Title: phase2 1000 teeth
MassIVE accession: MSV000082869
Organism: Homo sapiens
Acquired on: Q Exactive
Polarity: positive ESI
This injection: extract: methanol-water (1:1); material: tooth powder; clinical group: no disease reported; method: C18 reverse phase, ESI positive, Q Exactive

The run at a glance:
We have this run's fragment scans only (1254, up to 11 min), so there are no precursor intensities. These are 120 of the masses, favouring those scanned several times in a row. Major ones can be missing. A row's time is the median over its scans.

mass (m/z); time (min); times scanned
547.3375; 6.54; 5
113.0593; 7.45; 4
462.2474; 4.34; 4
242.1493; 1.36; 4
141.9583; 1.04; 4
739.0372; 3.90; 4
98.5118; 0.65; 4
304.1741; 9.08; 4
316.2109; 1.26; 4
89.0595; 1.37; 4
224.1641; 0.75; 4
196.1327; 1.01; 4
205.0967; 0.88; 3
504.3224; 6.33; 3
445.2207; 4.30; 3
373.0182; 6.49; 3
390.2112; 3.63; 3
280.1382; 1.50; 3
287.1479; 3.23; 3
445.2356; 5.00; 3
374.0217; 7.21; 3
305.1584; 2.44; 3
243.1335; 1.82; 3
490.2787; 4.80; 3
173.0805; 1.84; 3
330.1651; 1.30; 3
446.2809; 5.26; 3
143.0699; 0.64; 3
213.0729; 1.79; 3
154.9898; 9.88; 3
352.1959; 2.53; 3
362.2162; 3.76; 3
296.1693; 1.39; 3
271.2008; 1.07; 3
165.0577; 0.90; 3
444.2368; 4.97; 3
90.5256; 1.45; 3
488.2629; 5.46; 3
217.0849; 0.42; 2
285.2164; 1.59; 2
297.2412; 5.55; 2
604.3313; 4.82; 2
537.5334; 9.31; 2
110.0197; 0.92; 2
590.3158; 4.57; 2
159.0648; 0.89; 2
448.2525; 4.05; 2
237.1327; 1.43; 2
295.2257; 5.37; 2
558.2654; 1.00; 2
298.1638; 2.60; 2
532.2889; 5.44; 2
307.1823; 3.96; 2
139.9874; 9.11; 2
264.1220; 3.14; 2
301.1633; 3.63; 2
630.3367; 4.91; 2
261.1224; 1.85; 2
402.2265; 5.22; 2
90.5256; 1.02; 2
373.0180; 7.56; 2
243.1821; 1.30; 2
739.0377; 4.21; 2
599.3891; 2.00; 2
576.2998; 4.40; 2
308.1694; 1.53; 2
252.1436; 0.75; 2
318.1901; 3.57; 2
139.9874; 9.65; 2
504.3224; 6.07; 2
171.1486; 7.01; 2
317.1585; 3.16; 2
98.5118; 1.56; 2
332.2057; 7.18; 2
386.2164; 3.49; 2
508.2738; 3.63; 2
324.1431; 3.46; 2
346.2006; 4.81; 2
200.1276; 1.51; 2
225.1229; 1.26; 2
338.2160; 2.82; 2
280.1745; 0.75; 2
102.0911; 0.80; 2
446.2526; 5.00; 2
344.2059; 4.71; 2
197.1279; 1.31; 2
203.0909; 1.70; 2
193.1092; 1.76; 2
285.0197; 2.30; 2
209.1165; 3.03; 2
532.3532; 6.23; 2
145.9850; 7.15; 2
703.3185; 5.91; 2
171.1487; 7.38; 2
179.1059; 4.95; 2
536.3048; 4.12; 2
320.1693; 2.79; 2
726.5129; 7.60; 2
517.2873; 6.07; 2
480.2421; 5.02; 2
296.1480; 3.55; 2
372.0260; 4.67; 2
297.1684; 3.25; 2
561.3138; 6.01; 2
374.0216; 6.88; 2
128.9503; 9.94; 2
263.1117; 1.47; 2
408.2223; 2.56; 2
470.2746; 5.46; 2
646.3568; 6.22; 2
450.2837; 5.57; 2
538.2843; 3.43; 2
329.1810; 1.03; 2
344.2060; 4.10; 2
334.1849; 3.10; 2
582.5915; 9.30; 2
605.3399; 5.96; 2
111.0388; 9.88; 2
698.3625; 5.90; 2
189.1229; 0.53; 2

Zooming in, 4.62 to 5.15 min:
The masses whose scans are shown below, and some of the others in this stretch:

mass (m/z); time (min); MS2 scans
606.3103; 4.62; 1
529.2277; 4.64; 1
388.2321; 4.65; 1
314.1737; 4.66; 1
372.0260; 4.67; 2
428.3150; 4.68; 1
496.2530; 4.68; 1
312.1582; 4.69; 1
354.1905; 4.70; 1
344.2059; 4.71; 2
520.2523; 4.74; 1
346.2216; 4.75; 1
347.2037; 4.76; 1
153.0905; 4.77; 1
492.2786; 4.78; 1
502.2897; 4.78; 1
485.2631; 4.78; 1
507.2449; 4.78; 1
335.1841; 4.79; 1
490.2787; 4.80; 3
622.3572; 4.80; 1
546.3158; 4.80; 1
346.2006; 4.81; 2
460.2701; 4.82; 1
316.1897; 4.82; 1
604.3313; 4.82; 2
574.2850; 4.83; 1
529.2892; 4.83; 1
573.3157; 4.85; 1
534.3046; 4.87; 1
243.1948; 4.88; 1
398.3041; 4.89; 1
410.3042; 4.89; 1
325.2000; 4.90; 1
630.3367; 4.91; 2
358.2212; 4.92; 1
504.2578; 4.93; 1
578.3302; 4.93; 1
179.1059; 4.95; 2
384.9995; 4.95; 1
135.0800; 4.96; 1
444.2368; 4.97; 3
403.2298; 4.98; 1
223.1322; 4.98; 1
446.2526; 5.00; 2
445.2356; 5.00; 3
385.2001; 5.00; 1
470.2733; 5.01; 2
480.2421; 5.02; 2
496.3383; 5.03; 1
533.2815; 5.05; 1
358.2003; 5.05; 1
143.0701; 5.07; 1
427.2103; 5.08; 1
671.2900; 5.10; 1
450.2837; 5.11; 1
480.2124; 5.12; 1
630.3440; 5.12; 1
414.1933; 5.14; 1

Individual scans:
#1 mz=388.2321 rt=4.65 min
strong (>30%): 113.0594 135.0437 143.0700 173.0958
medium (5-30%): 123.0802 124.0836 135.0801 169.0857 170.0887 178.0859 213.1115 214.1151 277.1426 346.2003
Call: Best ion formula, uncertain: C19H34NO7+. A better scan would help confirm this.
Peak assignments:
- 277.1426 = C16H21O4+
- 213.1115 = C11H17O4+
- 178.0859 = C10H12NO2+
- 173.0958 = C12H13O+
- 169.0857 = C9H13O3+
- 143.0700 = C7H11O3+
- 135.0801 = C9H11O+
- 135.0437 = C8H7O2+
- 123.0802 = C8H11O+
- 113.0594 = C6H9O2+

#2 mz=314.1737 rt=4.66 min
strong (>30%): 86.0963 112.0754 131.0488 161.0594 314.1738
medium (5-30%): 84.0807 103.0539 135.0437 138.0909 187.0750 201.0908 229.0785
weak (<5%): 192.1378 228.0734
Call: Ion formula C19H24NO3+; adduct and structure open. Class: Benzodioxoles.
Peak assignments:
- 314.1738 = precursor
- 201.0908 = C13H13O2+
- 192.1378 = C12H18NO+
- 187.0750 = C12H11O2+
- 161.0594 = C10H9O2+
- 138.0909 = C8H12NO+
- 135.0437 = C8H7O2+
- 131.0488 = C9H7O+
- 112.0754 = C6H10NO+
- 103.0539 = C8H7+
- 86.0963 = C5H12N+
- 84.0807 = C5H10N+

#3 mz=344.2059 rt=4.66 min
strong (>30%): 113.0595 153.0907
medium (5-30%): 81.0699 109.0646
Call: Ion formula C17H30NO6+; adduct and structure open.
Peak assignments:
- 153.0907 = C9H13O2+
- 113.0595 = C6H9O2+
- 109.0646 = C7H9O+
- 81.0699 = C6H9+

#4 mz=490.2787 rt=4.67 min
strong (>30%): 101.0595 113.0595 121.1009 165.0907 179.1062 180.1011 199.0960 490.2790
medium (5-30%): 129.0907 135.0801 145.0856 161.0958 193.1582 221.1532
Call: Ion formula C27H40NO7+; adduct and structure open.
Peak assignments:
- 490.2790 = precursor
- 221.1532 = C14H21O2+
- 199.0960 = C10H15O4+
- 193.1582 = C13H21O+
- 180.1011 = C10H14NO2+
- 179.1062 = C11H15O2+
- 165.0907 = C10H13O2+
- 161.0958 = C11H13O+
- 145.0856 = C7H13O3+
- 135.0801 = C9H11O+
- 129.0907 = C7H13O2+
- 121.1009 = C9H13+
- 113.0595 = C6H9O2+
- 101.0595 = C5H9O2+

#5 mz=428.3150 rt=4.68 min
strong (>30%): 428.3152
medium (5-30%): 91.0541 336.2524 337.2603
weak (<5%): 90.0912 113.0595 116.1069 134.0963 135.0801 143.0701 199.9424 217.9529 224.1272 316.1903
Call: Ion formula C27H42NO3+; adduct and structure open.
Peak assignments:
- 428.3152 = precursor
- 337.2603 = C20H35NO3+•
- 336.2524 = C20H34NO3+ (C7H8 lost)
- 316.1903 = C19H26NO3+
- 224.1272 = C12H18NO3+
- 135.0801 = C9H11O+
- 134.0963 = C9H12N+
- 116.1069 = C6H14NO+
- 113.0595 = C6H9O2+
- 91.0541 = C7H7+
- 90.0912 = C4H12NO+

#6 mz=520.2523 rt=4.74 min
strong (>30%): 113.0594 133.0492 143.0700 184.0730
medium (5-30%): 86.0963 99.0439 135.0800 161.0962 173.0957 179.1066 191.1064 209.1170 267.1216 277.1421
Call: Ranked ion formulas (unconfirmed): C27H38NO9+, score 0.80. If C27H38NO9+: assigned ions: 277.1421 C16H21O4+, 267.1216 C14H19O5+, 209.1170 C12H17O3+, 191.1064 C12H15O2+, 179.1066 C11H15O2+, 173.0957 C12H13O+, 161.0962 C11H13O+, 143.0700 C7H11O3+, 135.0800 C9H11O+, 133.0492 C5H9O4+, 113.0594 C6H9O2+, 99.0439 C5H7O2+.

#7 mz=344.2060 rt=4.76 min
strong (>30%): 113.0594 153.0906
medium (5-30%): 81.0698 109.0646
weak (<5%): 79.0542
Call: Ion formula C17H30NO6+; adduct and structure open.
Peak assignments:
- 153.0906 = C9H13O2+
- 113.0594 = C6H9O2+
- 109.0646 = C7H9O+
- 81.0698 = C6H9+

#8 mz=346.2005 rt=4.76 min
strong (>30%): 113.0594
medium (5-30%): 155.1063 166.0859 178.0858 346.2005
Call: Ion formula C20H28NO4+; adduct and structure open.
Peak assignments:
- 346.2005 = precursor
- 178.0858 = C10H12NO2+
- 166.0859 = C9H12NO2+
- 155.1063 = C9H15O2+
- 113.0594 = C6H9O2+

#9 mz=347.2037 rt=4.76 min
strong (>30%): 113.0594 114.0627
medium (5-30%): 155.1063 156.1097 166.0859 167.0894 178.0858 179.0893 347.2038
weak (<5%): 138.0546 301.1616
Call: Ion formula C20H28NO4+; adduct and structure open. What was isolated is the M+1 isotope of that ion.

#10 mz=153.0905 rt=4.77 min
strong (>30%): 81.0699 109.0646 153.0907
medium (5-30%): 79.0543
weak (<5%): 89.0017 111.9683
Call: Ion formula C9H13O2+; adduct and structure open.
Peak assignments:
- 153.0907 = precursor
- 109.0646 = C7H9O+ (C2H4O lost)
- 81.0699 = C6H9+ (C3H4O2 lost)
- 79.0543 = C6H7+ (C3H6O2 lost)

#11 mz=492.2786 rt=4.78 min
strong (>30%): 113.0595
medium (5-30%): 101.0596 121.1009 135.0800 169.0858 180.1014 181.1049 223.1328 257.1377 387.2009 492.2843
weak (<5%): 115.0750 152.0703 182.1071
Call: Best ion formula, uncertain: C23H42NO10+. Another ion of the same compound would help confirm this.
Peak assignments:
- 492.2843 = precursor
- 387.2009 = C19H31O8+
- 257.1377 = C13H21O5+
- 223.1328 = C13H19O3+
- 180.1014 = C10H14NO2+
- 169.0858 = C9H13O3+
- 152.0703 = C8H10NO2+
- 135.0800 = C9H11O+
- 121.1009 = C9H13+
- 115.0750 = C6H11O2+
- 113.0595 = C6H9O2+
- 101.0596 = C5H9O2+

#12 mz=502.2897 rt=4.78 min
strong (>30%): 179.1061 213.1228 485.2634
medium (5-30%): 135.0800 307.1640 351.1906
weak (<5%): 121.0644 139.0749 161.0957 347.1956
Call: Ion formula C27H40N3O6+; adduct and structure open. Class: Benzene and substituted derivatives.
Peak assignments:
- 485.2634 = C27H37N2O6+ (NH3 lost)
- 351.1906 = C18H27N2O5+
- 347.1956 = C19H27N2O4+
- 307.1640 = C16H23N2O4+
- 213.1228 = C10H17N2O3+
- 179.1061 = C11H15O2+
- 139.0749 = C8H11O2+
- 135.0800 = C9H11O+
- 121.0644 = C8H9O+

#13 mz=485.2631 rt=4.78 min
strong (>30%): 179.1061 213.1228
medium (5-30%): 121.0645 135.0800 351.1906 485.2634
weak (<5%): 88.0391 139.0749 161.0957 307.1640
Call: Ion formula C27H37N2O6+; adduct and structure open.
Peak assignments:
- 485.2634 = precursor
- 351.1906 = C18H27N2O5+
- 213.1228 = C10H17N2O3+
- 179.1061 = C11H15O2+
- 161.0957 = C11H13O+
- 139.0749 = C8H11O2+
- 135.0800 = C9H11O+
- 121.0645 = C8H9O+
- 88.0391 = C3H6NO2+

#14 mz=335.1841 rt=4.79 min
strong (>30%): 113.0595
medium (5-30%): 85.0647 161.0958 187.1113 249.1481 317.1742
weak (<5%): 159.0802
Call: Ion formula C19H27O5+; adduct and structure open.
Peak assignments:
- 317.1742 = C19H25O4+ (H2O lost)
- 249.1481 = C15H21O3+ (C4H6O2 lost)
- 187.1113 = C13H15O+
- 161.0958 = C11H13O+
- 113.0595 = C6H9O2+
- 85.0647 = C5H9O+

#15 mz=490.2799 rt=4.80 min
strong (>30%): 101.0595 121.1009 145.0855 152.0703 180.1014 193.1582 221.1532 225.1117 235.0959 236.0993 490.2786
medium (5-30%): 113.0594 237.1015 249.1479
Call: Ion formula C27H40NO7+; adduct and structure open.
Peak assignments:
- 490.2786 = precursor
- 249.1479 = C15H21O3+
- 235.0959 = C13H15O4+
- 225.1117 = C12H17O4+
- 221.1532 = C14H21O2+
- 193.1582 = C13H21O+
- 180.1014 = C10H14NO2+
- 152.0703 = C8H10NO2+
- 145.0855 = C7H13O3+
- 121.1009 = C9H13+
- 113.0594 = C6H9O2+
- 101.0595 = C5H9O2+

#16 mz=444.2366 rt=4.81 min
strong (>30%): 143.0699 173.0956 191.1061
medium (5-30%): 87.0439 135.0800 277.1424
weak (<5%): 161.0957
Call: Ion formula C25H34NO6+; adduct and structure open. Class: Benzene and substituted derivatives.
Peak assignments:
- 277.1424 = C16H21O4+
- 191.1061 = C12H15O2+
- 173.0956 = C12H13O+
- 143.0699 = C7H11O3+
- 135.0800 = C9H11O+
- 87.0439 = C4H7O2+

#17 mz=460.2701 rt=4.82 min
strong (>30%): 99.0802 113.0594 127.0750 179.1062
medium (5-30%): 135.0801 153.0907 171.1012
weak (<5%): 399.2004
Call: C26H38NO6+; most likely C26H34O6 as [M+NH4]+. No structure assigned. Class: Benzene and substituted derivatives.
Peak assignments:
- 179.1062 = C11H15O2+
- 171.1012 = C9H15O3+
- 153.0907 = C9H13O2+
- 135.0801 = C9H11O+
- 127.0750 = C7H11O2+
- 113.0594 = C6H9O2+
- 99.0802 = C6H11O+
Chance of each structure for C26H34O6 [M+NH4]+:
- CC(=O)CCCCC(=O)OCCOc1ccc(C(C)(C)c2ccc(OCCO)cc2)cc1 (in silico): 15%
- none of these: 85%

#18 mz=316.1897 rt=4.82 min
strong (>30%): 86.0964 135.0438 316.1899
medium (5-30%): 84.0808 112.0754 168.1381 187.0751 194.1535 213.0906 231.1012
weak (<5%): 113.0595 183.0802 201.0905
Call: [M+H]+ of C19H25NO3. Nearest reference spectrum piperettine, O=C(CCCCC=Cc1ccc2c(c1)OCO2)N1CCCCC1; the fit is partial, so an isomer is as likely.
Peak assignments:
- 316.1899 = precursor
- 231.1012 = C14H15O3+ (C5H11N lost)
- 213.0906 = C14H13O2+
- 194.1535 = C12H20NO+
- 187.0751 = C12H11O2+
- 135.0438 = C8H7O2+
- 112.0754 = C6H10NO+
- 86.0964 = C5H12N+
- 84.0808 = C5H10N+

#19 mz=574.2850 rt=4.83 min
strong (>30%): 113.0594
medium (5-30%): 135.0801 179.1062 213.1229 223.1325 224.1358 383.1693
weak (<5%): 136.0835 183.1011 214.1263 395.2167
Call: By mass alone: 135.0801 C9H11O+, 113.0594 C6H9O2+.

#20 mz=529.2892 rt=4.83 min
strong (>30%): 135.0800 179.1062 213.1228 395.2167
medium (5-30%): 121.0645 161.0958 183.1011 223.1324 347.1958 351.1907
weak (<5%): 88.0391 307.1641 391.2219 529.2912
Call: C29H41N2O7+; most likely C29H40N2O7 as [M+H]+. No structure assigned.
Peak assignments:
- 529.2912 = precursor
- 395.2167 = C20H31N2O6+
- 391.2219 = C21H31N2O5+
- 351.1907 = C18H27N2O5+
- 347.1958 = C19H27N2O4+
- 223.1324 = C13H19O3+
- 213.1228 = C10H17N2O3+
- 183.1011 = C10H15O3+
- 179.1062 = C11H15O2+
- 161.0958 = C11H13O+
- 135.0800 = C9H11O+
- 121.0645 = C8H9O+
- 88.0391 = C3H6NO2+

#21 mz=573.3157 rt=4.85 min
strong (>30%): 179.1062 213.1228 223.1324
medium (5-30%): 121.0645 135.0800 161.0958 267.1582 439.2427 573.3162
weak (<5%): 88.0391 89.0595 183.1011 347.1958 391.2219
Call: By mass alone: 135.0800 C9H11O+, 121.0645 C8H9O+. Ranked ion formulas (unconfirmed): C31H45N2O8+, score 0.34.

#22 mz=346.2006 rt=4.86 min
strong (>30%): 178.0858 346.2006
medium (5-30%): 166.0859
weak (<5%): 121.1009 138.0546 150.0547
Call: Ion formula C20H28NO4+; adduct and structure open. Class: Benzene and substituted derivatives.
Peak assignments:
- 346.2006 = precursor
- 178.0858 = C10H12NO2+
- 166.0859 = C9H12NO2+
- 150.0547 = C8H8NO2+
- 138.0546 = C7H8NO2+
- 121.1009 = C9H13+

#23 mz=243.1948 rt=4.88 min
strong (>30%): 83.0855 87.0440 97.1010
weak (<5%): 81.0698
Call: Ion formula C14H27O3+; adduct and structure open.
Peak assignments:
- 97.1010 = C7H13+
- 87.0440 = C4H7O2+
- 83.0855 = C6H11+
- 81.0698 = C6H9+

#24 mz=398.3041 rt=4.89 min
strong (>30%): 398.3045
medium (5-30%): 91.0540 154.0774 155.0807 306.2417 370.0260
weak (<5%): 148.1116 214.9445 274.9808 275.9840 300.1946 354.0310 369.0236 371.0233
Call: C26H40NO2+; most likely C26H40NO2 as [M]+. No structure assigned. Class: Benzene and substituted derivatives.
Peak assignments:
- 398.3045 = precursor
- 306.2417 = C19H32NO2+ (C7H8 lost)
- 300.1946 = C19H26NO2+ (C7H14 lost)
- 154.0774 = C12H10+•
- 148.1116 = C10H14N+
- 91.0540 = C7H7+

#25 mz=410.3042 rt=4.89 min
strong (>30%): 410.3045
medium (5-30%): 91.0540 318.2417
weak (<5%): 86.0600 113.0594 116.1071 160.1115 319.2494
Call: Ion formula C27H40NO2+; adduct and structure open.
Peak assignments:
- 410.3045 = precursor
- 319.2494 = C20H33NO2+•
- 318.2417 = C20H32NO2+ (C7H8 lost)
- 116.1071 = C6H14NO+
- 113.0594 = C6H9O2+
- 91.0540 = C7H7+
- 86.0600 = C4H8NO+

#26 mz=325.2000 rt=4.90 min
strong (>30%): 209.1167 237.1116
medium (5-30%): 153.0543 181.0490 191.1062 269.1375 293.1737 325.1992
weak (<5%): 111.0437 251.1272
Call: Best ion formula, uncertain: C18H29O5+.
Peak assignments:
- 325.1992 = precursor
- 293.1737 = C17H25O4+ (CH4O lost)
- 269.1375 = C14H21O5+ (C4H8 lost)
- 237.1116 = C13H17O4+ (C5H12O lost)
- 209.1167 = C12H17O3+
- 191.1062 = C12H15O2+
- 181.0490 = C9H9O4+
- 153.0543 = C8H9O3+
- 111.0437 = C6H7O2+

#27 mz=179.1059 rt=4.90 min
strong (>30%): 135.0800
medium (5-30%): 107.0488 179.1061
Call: Ion formula C11H15O2+; adduct and structure open. Possibly formed in the source.
Peak assignments:
- 179.1061 = precursor
- 135.0800 = C9H11O+ (C2H4O lost)
- 107.0488 = C7H7O+ (C4H8O lost)

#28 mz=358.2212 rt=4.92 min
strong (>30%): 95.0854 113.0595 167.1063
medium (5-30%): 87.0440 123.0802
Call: Ion formula C18H32NO6+; adduct and structure open. Class: Carboxylic acids and derivatives.
Peak assignments:
- 167.1063 = C10H15O2+
- 123.0802 = C8H11O+
- 113.0595 = C6H9O2+
- 95.0854 = C7H11+
- 87.0440 = C4H7O2+

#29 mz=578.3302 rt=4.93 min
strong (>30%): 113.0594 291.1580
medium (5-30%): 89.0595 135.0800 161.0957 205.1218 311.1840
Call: C31H48NO9+; most likely C31H44O9 as [M+NH4]+. No structure assigned.
Peak assignments:
- 311.1840 = C17H27O5+
- 291.1580 = C17H23O4+
- 205.1218 = C13H17O2+
- 161.0957 = C11H13O+
- 135.0800 = C9H11O+
- 113.0594 = C6H9O2+
Chance of each structure for C31H44O9 [M+NH4]+:
- C=C(C)C(=O)OCCOCCOc1ccc(C(C)(C)c2ccc(OCCOCCOCCOCCO)cc2)cc1 (in silico): 19%
- none of these: 81%

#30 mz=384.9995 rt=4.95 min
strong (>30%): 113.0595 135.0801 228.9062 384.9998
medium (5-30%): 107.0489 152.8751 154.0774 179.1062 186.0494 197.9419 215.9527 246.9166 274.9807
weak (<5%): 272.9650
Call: Reads as inorganic or metal-containing ion.

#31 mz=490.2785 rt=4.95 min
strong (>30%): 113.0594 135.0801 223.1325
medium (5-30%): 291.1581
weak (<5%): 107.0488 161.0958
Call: C27H40NO7+; most likely C27H36O7 as [M+NH4]+. No structure assigned.
Peak assignments:
- 291.1581 = C17H23O4+
- 223.1325 = C13H19O3+
- 161.0958 = C11H13O+
- 135.0801 = C9H11O+
- 113.0594 = C6H9O2+

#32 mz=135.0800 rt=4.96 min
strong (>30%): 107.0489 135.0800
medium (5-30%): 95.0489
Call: Ion formula C9H11O+; adduct and structure open. Class: Phenol ethers.
Peak assignments:
- 135.0800 = precursor
- 107.0489 = C7H7O+ (C2H4 lost)
- 95.0489 = C6H7O+ (C3H4 lost)

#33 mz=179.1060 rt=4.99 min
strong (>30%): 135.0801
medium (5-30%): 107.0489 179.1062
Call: Ion formula C11H15O2+; adduct and structure open. Possibly formed in the source.
Peak assignments:
- 179.1062 = precursor
- 135.0801 = C9H11O+ (C2H4O lost)
- 107.0489 = C7H7O+ (C4H8O lost)

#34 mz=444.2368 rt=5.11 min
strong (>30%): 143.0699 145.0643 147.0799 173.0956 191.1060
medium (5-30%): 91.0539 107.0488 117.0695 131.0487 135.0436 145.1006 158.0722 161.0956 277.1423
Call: [M+NH4]+ of C25H30O6; a weak lead is C=C(C)C(=O)OCC(O)COc1ccc(C(C)(C)c2ccc(OCC3CO3)cc2)cc1 or something close to it. Class: Benzene and substituted derivatives.
Peak assignments:
- 277.1423 = C16H21O4+
- 191.1060 = C12H15O2+
- 173.0956 = C12H13O+
- 161.0956 = C11H13O+
- 158.0722 = C11H10O+•
- 147.0799 = C10H11O+
- 145.1006 = C11H13+
- 145.0643 = C10H9O+
- 143.0699 = C7H11O3+
- 135.0436 = C8H7O2+
- 131.0487 = C9H7O+
- 117.0695 = C9H9+
- 107.0488 = C7H7O+
- 91.0539 = C7H7+
Chance of each structure for C25H30O6 [M+NH4]+:
- C=C(C)C(=O)OCC(O)COc1ccc(C(C)(C)c2ccc(OCC3CO3)cc2)cc1: 18%
- none of these: 82%

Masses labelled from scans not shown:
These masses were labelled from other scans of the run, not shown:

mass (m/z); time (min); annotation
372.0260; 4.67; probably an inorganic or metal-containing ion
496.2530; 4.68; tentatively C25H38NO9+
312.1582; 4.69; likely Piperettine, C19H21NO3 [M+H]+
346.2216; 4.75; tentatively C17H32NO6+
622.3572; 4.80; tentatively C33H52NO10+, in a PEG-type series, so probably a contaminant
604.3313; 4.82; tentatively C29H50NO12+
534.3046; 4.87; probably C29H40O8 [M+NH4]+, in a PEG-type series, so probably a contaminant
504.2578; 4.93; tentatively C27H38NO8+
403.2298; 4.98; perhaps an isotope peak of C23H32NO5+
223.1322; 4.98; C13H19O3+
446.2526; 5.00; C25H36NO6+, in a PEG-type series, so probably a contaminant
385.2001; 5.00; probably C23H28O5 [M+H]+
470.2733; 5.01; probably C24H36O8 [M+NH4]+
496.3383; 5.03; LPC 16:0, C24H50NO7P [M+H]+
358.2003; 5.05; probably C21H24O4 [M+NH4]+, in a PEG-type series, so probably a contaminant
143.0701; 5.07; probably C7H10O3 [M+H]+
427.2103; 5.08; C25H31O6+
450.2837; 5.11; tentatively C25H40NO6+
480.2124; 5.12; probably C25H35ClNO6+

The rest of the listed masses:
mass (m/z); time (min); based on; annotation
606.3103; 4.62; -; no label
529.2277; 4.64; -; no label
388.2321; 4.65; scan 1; tentatively C19H34NO7+
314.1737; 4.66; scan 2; C19H24NO3+
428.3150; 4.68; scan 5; C27H42NO3+
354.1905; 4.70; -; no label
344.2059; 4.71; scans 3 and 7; C17H30NO6+
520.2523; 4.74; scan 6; no label
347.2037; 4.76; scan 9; perhaps an isotope peak of C20H28NO4+
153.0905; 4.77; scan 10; C9H13O2+
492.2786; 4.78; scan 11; tentatively C23H42NO10+
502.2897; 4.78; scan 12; C27H40N3O6+
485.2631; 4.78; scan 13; C27H37N2O6+
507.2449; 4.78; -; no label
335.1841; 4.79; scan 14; C19H27O5+
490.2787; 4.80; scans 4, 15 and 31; probably C27H36O7 [M+NH4]+, in a PEG-type series, so probably a contaminant
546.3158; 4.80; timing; probably [M+NH4]+ of the molecule that gives 529.2892 (C29H40N2O7)
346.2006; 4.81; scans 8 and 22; C20H28NO4+
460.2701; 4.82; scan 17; probably C26H34O6 [M+NH4]+
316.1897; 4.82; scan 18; tentatively piperettine or an isomer, C19H25NO3 [M+H]+
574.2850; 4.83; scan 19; no label
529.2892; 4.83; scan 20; probably C29H40N2O7 [M+H]+
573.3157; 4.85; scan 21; no label
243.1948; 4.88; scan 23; C14H27O3+
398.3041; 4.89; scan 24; probably C26H40NO2 [M]+
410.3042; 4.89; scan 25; C27H40NO2+
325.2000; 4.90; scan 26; tentatively C18H29O5+
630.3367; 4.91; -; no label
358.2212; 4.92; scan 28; C18H32NO6+
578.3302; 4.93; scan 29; probably C31H44O9 [M+NH4]+, in a PEG-type series, so probably a contaminant
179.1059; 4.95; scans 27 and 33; C11H15O2+
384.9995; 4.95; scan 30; probably an inorganic or metal-containing ion
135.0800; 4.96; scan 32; C9H11O+
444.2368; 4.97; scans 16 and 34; tentatively C=C(C)C(=O)OCC(O)COc1ccc(C(C)(C)c2ccc(OCC3CO3)cc2)cc1 or an isomer, C25H30O6 [M+NH4]+
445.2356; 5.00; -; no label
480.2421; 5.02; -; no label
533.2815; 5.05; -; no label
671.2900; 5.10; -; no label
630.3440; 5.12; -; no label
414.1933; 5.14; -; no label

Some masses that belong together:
- At 4.83 min, 2 masses probably come from one molecule, C29H40N2O7: 529.2892 [M+H]+ and 546.3158 [M+NH4]+.